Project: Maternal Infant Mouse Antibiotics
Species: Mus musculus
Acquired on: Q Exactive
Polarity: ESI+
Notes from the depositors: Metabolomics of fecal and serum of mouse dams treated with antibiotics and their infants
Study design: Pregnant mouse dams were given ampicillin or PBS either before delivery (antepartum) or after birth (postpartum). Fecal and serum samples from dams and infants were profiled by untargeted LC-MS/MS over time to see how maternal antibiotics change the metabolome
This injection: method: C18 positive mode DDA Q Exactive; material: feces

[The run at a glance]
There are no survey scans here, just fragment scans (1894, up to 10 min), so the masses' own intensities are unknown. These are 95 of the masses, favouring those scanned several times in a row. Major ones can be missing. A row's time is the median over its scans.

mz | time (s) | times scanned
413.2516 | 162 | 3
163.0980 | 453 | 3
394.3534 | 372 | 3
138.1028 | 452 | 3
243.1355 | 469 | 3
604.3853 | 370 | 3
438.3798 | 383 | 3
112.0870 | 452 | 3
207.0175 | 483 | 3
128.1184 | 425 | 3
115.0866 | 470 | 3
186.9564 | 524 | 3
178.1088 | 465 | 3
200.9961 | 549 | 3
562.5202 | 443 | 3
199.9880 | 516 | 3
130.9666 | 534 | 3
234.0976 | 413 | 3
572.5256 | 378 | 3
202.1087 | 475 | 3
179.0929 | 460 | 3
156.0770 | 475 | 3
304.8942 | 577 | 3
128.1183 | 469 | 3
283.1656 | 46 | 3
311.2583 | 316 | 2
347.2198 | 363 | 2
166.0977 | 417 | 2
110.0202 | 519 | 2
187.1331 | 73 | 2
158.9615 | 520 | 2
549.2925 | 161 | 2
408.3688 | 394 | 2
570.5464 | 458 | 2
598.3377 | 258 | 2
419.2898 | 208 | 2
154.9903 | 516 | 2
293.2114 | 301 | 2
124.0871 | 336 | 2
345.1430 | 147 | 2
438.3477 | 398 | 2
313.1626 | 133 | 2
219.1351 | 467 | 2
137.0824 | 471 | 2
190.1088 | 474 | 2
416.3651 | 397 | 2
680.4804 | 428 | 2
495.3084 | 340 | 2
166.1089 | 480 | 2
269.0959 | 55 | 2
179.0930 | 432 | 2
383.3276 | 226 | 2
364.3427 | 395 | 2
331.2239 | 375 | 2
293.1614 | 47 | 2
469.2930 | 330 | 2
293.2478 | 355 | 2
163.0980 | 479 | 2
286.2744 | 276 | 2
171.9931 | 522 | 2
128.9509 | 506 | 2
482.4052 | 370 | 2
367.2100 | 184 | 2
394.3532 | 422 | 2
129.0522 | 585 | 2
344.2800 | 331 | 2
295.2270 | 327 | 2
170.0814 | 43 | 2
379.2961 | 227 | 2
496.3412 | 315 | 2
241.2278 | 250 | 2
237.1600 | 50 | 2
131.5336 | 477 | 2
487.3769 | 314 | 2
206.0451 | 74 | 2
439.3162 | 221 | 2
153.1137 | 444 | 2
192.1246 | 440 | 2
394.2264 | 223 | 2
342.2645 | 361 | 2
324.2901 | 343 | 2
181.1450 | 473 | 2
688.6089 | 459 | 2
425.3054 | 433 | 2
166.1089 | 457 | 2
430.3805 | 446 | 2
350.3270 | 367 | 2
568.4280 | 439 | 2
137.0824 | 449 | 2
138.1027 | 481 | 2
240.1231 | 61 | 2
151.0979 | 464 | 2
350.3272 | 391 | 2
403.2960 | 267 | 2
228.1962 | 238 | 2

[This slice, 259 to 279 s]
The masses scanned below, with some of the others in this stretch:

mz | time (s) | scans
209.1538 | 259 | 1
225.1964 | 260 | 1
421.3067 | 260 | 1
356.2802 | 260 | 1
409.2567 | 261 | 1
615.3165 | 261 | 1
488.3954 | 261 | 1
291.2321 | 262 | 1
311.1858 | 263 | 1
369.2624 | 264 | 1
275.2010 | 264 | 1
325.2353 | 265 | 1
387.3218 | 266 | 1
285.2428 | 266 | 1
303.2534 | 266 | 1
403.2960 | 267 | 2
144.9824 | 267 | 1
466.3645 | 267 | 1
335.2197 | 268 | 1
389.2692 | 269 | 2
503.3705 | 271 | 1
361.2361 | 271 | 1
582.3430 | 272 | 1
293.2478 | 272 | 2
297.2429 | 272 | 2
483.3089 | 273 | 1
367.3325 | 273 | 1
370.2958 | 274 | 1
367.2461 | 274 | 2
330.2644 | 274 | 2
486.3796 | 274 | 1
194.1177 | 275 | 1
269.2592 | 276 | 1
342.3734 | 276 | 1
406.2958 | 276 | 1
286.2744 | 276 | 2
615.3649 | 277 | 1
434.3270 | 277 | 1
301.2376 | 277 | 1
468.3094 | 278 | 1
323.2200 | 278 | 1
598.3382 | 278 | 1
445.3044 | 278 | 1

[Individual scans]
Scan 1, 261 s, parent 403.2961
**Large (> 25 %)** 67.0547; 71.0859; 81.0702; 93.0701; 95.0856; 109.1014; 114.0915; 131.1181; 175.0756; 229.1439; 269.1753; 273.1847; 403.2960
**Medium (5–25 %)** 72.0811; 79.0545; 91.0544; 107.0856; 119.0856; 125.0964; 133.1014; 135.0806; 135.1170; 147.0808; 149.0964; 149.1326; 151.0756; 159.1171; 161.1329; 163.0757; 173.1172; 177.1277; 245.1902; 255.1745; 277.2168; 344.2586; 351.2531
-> Best ion formula, uncertain: C24H39N2O3+. This ion alone may not settle the call. (p = 0.85).
Fragment ions: 403.2960 = C24H39N2O3+ (precursor); 344.2586 = C22H34NO2+ loss of C2H5NO; 277.2168 = C18H29O2+; 273.1847 = C18H25O2+; 255.1745 = C18H23O+; 245.1902 = C17H25O+; 177.1277 = C12H17O+; 175.0756 = C11H11O2+; 173.1172 = C9H17O3+; 163.0757 = C10H11O2+; 161.1329 = C12H17+; 159.1171 = C12H15+; 151.0756 = C9H11O2+; 149.1326 = C11H17+; 149.0964 = C10H13O+; 147.0808 = C10H11O+; 135.1170 = C10H15+; 135.0806 = C9H11O+; 133.1014 = C10H13+; 131.1181 = C6H15N2O+; 125.0964 = C8H13O+; 119.0856 = C9H11+; 114.0915 = C6H12NO+; 109.1014 = C8H13+; 107.0856 = C8H11+; 95.0856 = C7H11+; 93.0701 = C7H9+; 91.0544 = C7H7+; 81.0702 = C6H9+; 79.0545 = C6H7+; 72.0811 = C4H10N+; 71.0859 = C5H11+; 67.0547 = C5H7+

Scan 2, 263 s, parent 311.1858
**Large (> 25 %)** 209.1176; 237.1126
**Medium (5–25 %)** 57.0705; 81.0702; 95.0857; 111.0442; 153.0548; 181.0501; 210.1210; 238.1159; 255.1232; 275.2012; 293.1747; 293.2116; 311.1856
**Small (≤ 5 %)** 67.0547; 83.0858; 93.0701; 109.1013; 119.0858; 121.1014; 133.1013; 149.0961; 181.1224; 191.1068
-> Ion C17H27O5+, likely [M+H]+ of C17H26O5; structure open. (p = 0.88).
Fragment ions: 311.1856 = C17H27O5+ (precursor); 293.1747 = C17H25O4+ loss of H2O; 255.1232 = C13H19O5+ loss of C4H8; 237.1126 = C13H17O4+ loss of C4H10O; 209.1176 = C12H17O3+; 191.1068 = C12H15O2+; 181.1224 = C11H17O2+; 181.0501 = C9H9O4+; 153.0548 = C8H9O3+; 111.0442 = C6H7O2+; 109.1013 = C8H13+; 95.0857 = C7H11+; 93.0701 = C7H9+; 83.0858 = C6H11+; 81.0702 = C6H9+; 57.0705 = C4H9+

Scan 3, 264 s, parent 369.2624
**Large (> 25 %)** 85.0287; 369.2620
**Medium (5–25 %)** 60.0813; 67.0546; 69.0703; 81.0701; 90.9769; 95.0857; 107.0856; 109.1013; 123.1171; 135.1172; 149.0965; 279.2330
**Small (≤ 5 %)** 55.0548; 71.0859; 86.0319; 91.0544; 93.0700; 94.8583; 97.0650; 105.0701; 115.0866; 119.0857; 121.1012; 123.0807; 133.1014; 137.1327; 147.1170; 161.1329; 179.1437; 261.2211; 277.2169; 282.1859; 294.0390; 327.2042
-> Best ion formula, uncertain: C19H38NaO5+. (p = 0.54).
Fragment ions: 369.2620 = C19H38NaO5+ (precursor); 279.2330 = C18H31O2+; 277.2169 = C18H29O2+; 261.2211 = C18H29O+; 179.1437 = C12H19O+; 161.1329 = C12H17+; 149.0965 = C10H13O+; 147.1170 = C11H15+; 137.1327 = C10H17+; 135.1172 = C10H15+; 133.1014 = C10H13+; 123.1171 = C9H15+; 123.0807 = C8H11O+; 121.1012 = C9H13+; 119.0857 = C9H11+; 109.1013 = C8H13+; 107.0856 = C8H11+; 105.0701 = C8H9+; 97.0650 = C6H9O+; 95.0857 = C7H11+; 93.0700 = C7H9+; 91.0544 = C7H7+; 85.0287 = C4H5O2+; 81.0701 = C6H9+; 71.0859 = C5H11+; 69.0703 = C5H9+; 67.0546 = C5H7+; 55.0548 = C4H7+

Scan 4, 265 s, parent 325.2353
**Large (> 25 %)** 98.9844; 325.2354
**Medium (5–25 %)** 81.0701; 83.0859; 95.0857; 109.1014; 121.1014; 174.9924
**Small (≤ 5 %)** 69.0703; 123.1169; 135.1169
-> Best ion formula, uncertain: C17H34NaO4+. This scan alone may not settle the call.

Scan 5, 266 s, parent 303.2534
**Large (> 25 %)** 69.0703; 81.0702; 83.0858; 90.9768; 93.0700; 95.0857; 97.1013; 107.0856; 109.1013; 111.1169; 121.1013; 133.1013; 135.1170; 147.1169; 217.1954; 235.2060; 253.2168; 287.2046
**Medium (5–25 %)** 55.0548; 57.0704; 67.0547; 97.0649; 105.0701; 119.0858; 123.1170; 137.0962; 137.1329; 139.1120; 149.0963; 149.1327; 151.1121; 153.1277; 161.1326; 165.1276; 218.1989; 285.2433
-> Ion C17H35O4+, likely [M+H]+ of C17H34O4; structure open. (p = 0.98). Likely class: Fatty Acyls.
Structure candidates for C17H34O4 [M+H]+, most likely first: methyl 10,16-dihydroxyhexadecanoate, COC(=O)CCCCCCCCC(O)CCCCCCO (0.28); methyl 9,16-dihydroxyhexadecanoate, COC(=O)CCCCCCCC(O)CCCCCCCO (0.14); methyl 7,16-dihydroxyhexadecanoate, COC(=O)CCCCCC(O)CCCCCCCCCO (0.04); methyl 8,16-dihydroxyhexadecanoate, COC(=O)CCCCCCC(O)CCCCCCCCO (0.03); something else (0.51)
Fragment ions: 285.2433 = C17H33O3+ loss of H2O; 253.2168 = C16H29O2+; 235.2060 = C16H27O+; 217.1954 = C16H25+; 165.1276 = C11H17O+; 161.1326 = C12H17+; 153.1277 = C10H17O+; 151.1121 = C10H15O+; 149.1327 = C11H17+; 149.0963 = C10H13O+; 147.1169 = C11H15+; 139.1120 = C9H15O+; 137.1329 = C10H17+; 137.0962 = C9H13O+; 135.1170 = C10H15+; 133.1013 = C10H13+; 123.1170 = C9H15+; 121.1013 = C9H13+; 119.0858 = C9H11+; 111.1169 = C8H15+; 109.1013 = C8H13+; 107.0856 = C8H11+; 105.0701 = C8H9+; 97.1013 = C7H13+; 97.0649 = C6H9O+; 95.0857 = C7H11+; 93.0700 = C7H9+; 83.0858 = C6H11+; 81.0702 = C6H9+; 69.0703 = C5H9+; 67.0547 = C5H7+; 57.0704 = C4H9+; 55.0548 = C4H7+

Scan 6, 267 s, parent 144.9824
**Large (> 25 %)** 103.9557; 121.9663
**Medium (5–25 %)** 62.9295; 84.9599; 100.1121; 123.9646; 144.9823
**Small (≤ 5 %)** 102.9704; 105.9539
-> Reads as inorganic or metal-containing ion. (p = 0.80)

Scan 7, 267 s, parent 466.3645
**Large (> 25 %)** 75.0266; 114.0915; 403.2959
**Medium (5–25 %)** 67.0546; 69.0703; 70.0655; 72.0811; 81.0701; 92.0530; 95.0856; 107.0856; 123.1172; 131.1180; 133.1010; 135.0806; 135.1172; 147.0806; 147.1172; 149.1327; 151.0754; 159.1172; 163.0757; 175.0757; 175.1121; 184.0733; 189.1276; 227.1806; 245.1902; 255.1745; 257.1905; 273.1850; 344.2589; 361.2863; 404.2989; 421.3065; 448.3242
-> Best ion formula, uncertain: C26H48N3O4+. This ion alone may not settle the call. (p = 0.52).
Fragment ions: 421.3065 = C24H41N2O4+ loss of C2H7N; 403.2959 = C24H39N2O3+; 361.2863 = C22H37N2O2+; 255.1745 = C18H23O+; 245.1902 = C17H25O+; 227.1806 = C17H23+; 189.1276 = C13H17O+; 175.1121 = C12H15O+; 175.0757 = C11H11O2+; 163.0757 = C10H11O2+; 159.1172 = C12H15+; 151.0754 = C9H11O2+; 149.1327 = C11H17+; 147.1172 = C11H15+; 147.0806 = C10H11O+; 135.1172 = C10H15+; 135.0806 = C9H11O+; 133.1010 = C10H13+; 131.1180 = C6H15N2O+; 123.1172 = C9H15+; 114.0915 = C6H12NO+; 107.0856 = C8H11+; 95.0856 = C7H11+; 81.0701 = C6H9+; 72.0811 = C4H10N+; 70.0655 = C4H8N+; 69.0703 = C5H9+; 67.0546 = C5H7+

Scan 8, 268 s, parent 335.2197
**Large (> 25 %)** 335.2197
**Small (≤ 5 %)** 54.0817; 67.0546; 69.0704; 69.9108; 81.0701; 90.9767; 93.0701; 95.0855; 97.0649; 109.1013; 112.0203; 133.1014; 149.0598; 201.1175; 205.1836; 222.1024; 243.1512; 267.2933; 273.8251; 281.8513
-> Composition C18H32NaO4+; not identified further. This scan alone may not settle the call.

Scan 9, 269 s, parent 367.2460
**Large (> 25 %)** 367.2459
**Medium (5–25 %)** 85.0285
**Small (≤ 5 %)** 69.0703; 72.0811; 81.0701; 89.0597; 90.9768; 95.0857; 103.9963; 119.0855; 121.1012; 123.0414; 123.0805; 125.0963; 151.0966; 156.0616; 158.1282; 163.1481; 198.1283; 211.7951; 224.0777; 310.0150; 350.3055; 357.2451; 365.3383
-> [M+Na]+ of C19H36O5; a weak lead is bempedoic acid, CC(C)(CCCCCC(O)CCCCCC(C)(C)C(=O)O)C(=O)O or something close to it. This scan alone may not settle the call. (p = 0.55).
Fragment ions: 367.2459 = C19H36NaO5+ (precursor); 163.1481 = C12H19+; 151.0966 = C6H15O4+; 125.0963 = C8H13O+; 123.0805 = C8H11O+; 123.0414 = C5H8NaO2+; 121.1012 = C9H13+; 119.0855 = C9H11+; 95.0857 = C7H11+; 85.0285 = C4H5O2+; 81.0701 = C6H9+; 69.0703 = C5H9+

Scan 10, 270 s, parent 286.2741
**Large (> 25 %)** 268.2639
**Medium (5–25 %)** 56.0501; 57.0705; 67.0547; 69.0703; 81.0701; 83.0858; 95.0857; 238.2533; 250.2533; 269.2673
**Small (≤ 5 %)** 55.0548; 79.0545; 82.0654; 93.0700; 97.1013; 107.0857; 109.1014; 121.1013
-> Ion C17H36NO2+, likely [M+H]+ of C17H35NO2; structure open. (p = 0.97). Likely class: Organooxygen compounds.
Fragment ions: 268.2639 = C17H34NO+ loss of H2O; 250.2533 = C17H32N+ loss of 2 H2O; 238.2533 = C16H32N+ loss of CH4O2; 109.1014 = C8H13+; 97.1013 = C7H13+; 95.0857 = C7H11+; 93.0700 = C7H9+; 83.0858 = C6H11+; 81.0701 = C6H9+; 69.0703 = C5H9+; 67.0547 = C5H7+; 57.0705 = C4H9+; 56.0501 = C3H6N+; 55.0548 = C4H7+

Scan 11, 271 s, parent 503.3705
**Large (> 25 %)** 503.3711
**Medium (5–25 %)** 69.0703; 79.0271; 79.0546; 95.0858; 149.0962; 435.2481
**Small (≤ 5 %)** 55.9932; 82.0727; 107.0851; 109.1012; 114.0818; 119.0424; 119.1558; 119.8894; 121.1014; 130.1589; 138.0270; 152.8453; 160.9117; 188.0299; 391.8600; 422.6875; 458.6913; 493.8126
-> Fragments with one fitting formula: 149.0962 C10H13O+, 130.1589 C8H20N+, 121.1014 C9H13+, 109.1012 C8H13+, 95.0858 C7H11+, 79.0546 C6H7+, 69.0703 C5H9+. No formula scored well. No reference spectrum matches.

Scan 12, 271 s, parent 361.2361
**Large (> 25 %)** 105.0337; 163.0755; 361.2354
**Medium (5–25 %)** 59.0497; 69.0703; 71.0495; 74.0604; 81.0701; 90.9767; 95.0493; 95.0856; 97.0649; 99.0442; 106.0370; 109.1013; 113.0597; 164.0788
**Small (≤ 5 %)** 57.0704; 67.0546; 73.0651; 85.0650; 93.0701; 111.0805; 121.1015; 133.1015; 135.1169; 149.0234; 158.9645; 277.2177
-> Fragments with one fitting formula: 113.0597 C6H9O2+, 109.1013 C8H13+, 99.0442 C5H7O2+, 97.0649 C6H9O+, 95.0856 C7H11+, 95.0493 C6H7O+, 81.0701 C6H9+, 74.0604 C3H8NO+, 71.0495 C4H7O+, 69.0703 C5H9+, 59.0497 C3H7O+. Formula candidates: C20H34NaO4+, score 0.12. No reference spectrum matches.

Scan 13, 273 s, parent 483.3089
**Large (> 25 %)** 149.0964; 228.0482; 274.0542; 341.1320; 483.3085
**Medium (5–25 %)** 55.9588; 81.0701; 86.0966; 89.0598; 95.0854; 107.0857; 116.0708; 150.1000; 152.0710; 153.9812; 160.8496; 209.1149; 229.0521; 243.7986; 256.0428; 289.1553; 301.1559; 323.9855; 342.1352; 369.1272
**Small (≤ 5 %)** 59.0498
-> Fragments with one fitting formula: 152.0710 C8H10NO2+, 149.0964 C10H13O+, 116.0708 C5H10NO2+, 107.0857 C8H11+, 95.0854 C7H11+, 89.0598 C4H9O2+, 86.0966 C5H12N+, 81.0701 C6H9+. No formula scored well. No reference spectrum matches.

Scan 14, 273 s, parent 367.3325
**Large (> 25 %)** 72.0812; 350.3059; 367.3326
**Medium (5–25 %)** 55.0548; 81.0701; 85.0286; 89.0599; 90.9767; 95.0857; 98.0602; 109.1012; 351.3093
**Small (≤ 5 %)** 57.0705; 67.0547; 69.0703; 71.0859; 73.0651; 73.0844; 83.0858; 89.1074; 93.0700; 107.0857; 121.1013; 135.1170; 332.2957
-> Tentatively the lipid FA 18:2;O amide of putrescine (C22H42N2O2, [M+H]+). (p = 0.69).
Fragment ions: 367.3326 = C22H43N2O2+ (precursor); 350.3059 = C22H40NO2+ loss of NH3; 121.1013 = C9H13+; 109.1012 = C8H13+; 98.0602 = C5H8NO+; 95.0857 = C7H11+; 85.0286 = C4H5O2+; 81.0701 = C6H9+; 72.0812 = C4H10N+; 71.0859 = C5H11+; 69.0703 = C5H9+; 67.0547 = C5H7+; 55.0548 = C4H7+

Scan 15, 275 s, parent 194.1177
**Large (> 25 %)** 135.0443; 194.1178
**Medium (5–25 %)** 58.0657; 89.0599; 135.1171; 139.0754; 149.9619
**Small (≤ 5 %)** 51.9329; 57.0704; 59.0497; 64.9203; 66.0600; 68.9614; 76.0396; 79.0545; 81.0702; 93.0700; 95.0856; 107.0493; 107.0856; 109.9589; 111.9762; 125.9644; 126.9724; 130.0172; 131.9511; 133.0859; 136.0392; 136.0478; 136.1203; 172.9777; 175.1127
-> Best ion formula, uncertain: C11H16NO2+. (p = 0.80).
Fragment ions: 194.1178 = C11H16NO2+ (precursor); 139.0754 = C8H11O2+ loss of C3H5N; 136.0392 = C7H6NO2+ loss of C4H10; 135.1171 = C10H15+ loss of CHNO2; 135.0443 = C8H7O2+ loss of C3H9N; 107.0856 = C8H11+ loss of C3H5NO2; 107.0493 = C7H7O+ loss of C4H9NO; 95.0856 = C7H11+ loss of C4H5NO2; 93.0700 = C7H9+; 81.0702 = C6H9+; 79.0545 = C6H7+; 76.0396 = C2H6NO2+; 59.0497 = C3H7O+; 58.0657 = C3H8N+; 57.0704 = C4H9+

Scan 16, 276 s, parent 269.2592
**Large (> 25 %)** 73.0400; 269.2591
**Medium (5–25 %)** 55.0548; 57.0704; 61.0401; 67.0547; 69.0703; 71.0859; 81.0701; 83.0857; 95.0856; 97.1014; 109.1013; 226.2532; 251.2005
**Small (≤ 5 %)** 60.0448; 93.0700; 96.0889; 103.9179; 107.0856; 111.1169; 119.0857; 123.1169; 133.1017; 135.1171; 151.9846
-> Ion C16H33N2O+, likely [M+H]+ of C16H32N2O; structure open. (p = 0.79).
Fragment ions: 269.2591 = C16H33N2O+ (precursor); 226.2532 = C15H32N+ loss of HNCO; 135.1171 = C10H15+; 123.1169 = C9H15+; 119.0857 = C9H11+; 111.1169 = C8H15+; 109.1013 = C8H13+; 107.0856 = C8H11+; 97.1014 = C7H13+; 95.0856 = C7H11+; 93.0700 = C7H9+; 83.0857 = C6H11+; 81.0701 = C6H9+; 73.0400 = C2H5N2O+; 71.0859 = C5H11+; 69.0703 = C5H9+; 67.0547 = C5H7+; 60.0448 = C2H6NO+; 57.0704 = C4H9+; 55.0548 = C4H7+

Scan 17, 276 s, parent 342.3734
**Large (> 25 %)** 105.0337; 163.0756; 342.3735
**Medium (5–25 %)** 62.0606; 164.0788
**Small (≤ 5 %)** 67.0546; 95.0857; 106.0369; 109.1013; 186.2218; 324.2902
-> Ion C22H48NO+, likely [M]+ of C22H48NO; structure open.

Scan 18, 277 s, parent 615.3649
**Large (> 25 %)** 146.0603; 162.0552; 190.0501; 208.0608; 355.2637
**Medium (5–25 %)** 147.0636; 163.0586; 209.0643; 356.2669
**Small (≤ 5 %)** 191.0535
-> Best ion formula, uncertain: C34H51N2O8+. (p = 0.65). Likely class: Steroids and steroid derivatives.
Fragment ions: 355.2637 = C24H35O2+; 208.0608 = C10H10NO4+; 190.0501 = C10H8NO3+; 162.0552 = C9H8NO2+; 146.0603 = C9H8NO+

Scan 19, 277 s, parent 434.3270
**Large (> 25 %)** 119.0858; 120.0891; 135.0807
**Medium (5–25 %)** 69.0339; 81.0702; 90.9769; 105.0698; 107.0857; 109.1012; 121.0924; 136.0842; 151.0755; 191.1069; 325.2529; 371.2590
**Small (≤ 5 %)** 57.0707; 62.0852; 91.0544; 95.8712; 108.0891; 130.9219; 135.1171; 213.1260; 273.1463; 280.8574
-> Best ion formula, uncertain: C26H44NO4+. This scan alone may not settle the call. (p = 0.76).
Fragment ions: 371.2590 = C24H35O3+; 325.2529 = C23H33O+; 191.1069 = C12H15O2+; 151.0755 = C9H11O2+; 135.1171 = C10H15+; 135.0807 = C9H11O+; 119.0858 = C9H11+; 109.1012 = C8H13+; 107.0857 = C8H11+; 105.0698 = C8H9+; 91.0544 = C7H7+; 81.0702 = C6H9+; 69.0339 = C4H5O+; 57.0707 = C4H9+

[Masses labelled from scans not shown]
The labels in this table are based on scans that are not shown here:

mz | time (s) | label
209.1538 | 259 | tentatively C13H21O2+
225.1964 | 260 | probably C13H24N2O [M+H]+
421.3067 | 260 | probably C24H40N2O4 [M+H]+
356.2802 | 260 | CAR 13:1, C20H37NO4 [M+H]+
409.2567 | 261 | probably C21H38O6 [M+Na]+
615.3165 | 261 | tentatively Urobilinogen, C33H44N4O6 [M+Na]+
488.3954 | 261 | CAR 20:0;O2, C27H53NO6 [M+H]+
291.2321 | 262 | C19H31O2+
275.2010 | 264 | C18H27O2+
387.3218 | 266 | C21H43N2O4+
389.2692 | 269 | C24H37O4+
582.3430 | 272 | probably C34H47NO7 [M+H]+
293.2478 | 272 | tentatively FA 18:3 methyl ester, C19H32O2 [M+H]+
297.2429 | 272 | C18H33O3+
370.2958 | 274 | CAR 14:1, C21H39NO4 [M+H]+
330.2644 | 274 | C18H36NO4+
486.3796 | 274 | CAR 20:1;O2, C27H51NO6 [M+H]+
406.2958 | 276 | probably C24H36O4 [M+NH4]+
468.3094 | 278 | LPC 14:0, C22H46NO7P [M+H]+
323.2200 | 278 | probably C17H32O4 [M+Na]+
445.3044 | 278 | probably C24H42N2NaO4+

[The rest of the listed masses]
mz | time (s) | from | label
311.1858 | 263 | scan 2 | probably C17H26O5 [M+H]+
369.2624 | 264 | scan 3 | tentatively C19H38NaO5+
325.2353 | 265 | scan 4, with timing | probably [M+Na]+ of the molecule that gives 303.2534 (C17H34O4)
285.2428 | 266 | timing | probably [M+H-H2O]+ of the molecule that gives 303.2534 (C17H34O4)
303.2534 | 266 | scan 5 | probably C17H34O4 [M+H]+
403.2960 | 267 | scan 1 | tentatively C24H39N2O3+
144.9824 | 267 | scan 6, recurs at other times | probably an inorganic or metal-containing ion (perhaps background, or a peak's tail)
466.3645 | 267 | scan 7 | tentatively C26H48N3O4+
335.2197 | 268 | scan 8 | probably C18H32NaO4+
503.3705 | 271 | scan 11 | no label
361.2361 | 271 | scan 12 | no label
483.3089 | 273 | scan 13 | no label
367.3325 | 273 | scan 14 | tentatively FA 18:2;O amide of putrescine, C22H42N2O2 [M+H]+
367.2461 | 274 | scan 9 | tentatively bempedoic acid or an isomer, C19H36O5 [M+Na]+
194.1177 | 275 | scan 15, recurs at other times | tentatively C11H16NO2+ (perhaps background, or a peak's tail)
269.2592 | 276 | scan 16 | probably C16H32N2O [M+H]+
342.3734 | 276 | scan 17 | probably C22H48NO [M]+
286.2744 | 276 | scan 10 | probably C17H35NO2 [M+H]+
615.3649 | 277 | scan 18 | tentatively C34H51N2O8+
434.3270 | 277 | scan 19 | tentatively C26H44NO4+
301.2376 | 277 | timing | probably [M+H]+ of the molecule that gives 323.2200 (C17H32O4)
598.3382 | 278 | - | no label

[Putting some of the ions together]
- At 266 s, 3 masses probably come from one molecule, C17H34O4: 303.2534 [M+H]+, 325.2353 [M+Na]+ and 285.2428 [M+H-H2O]+.
- At 278 s, 2 masses probably come from one molecule, C17H32O4: 323.2200 [M+Na]+ and 301.2376 [M+H]+.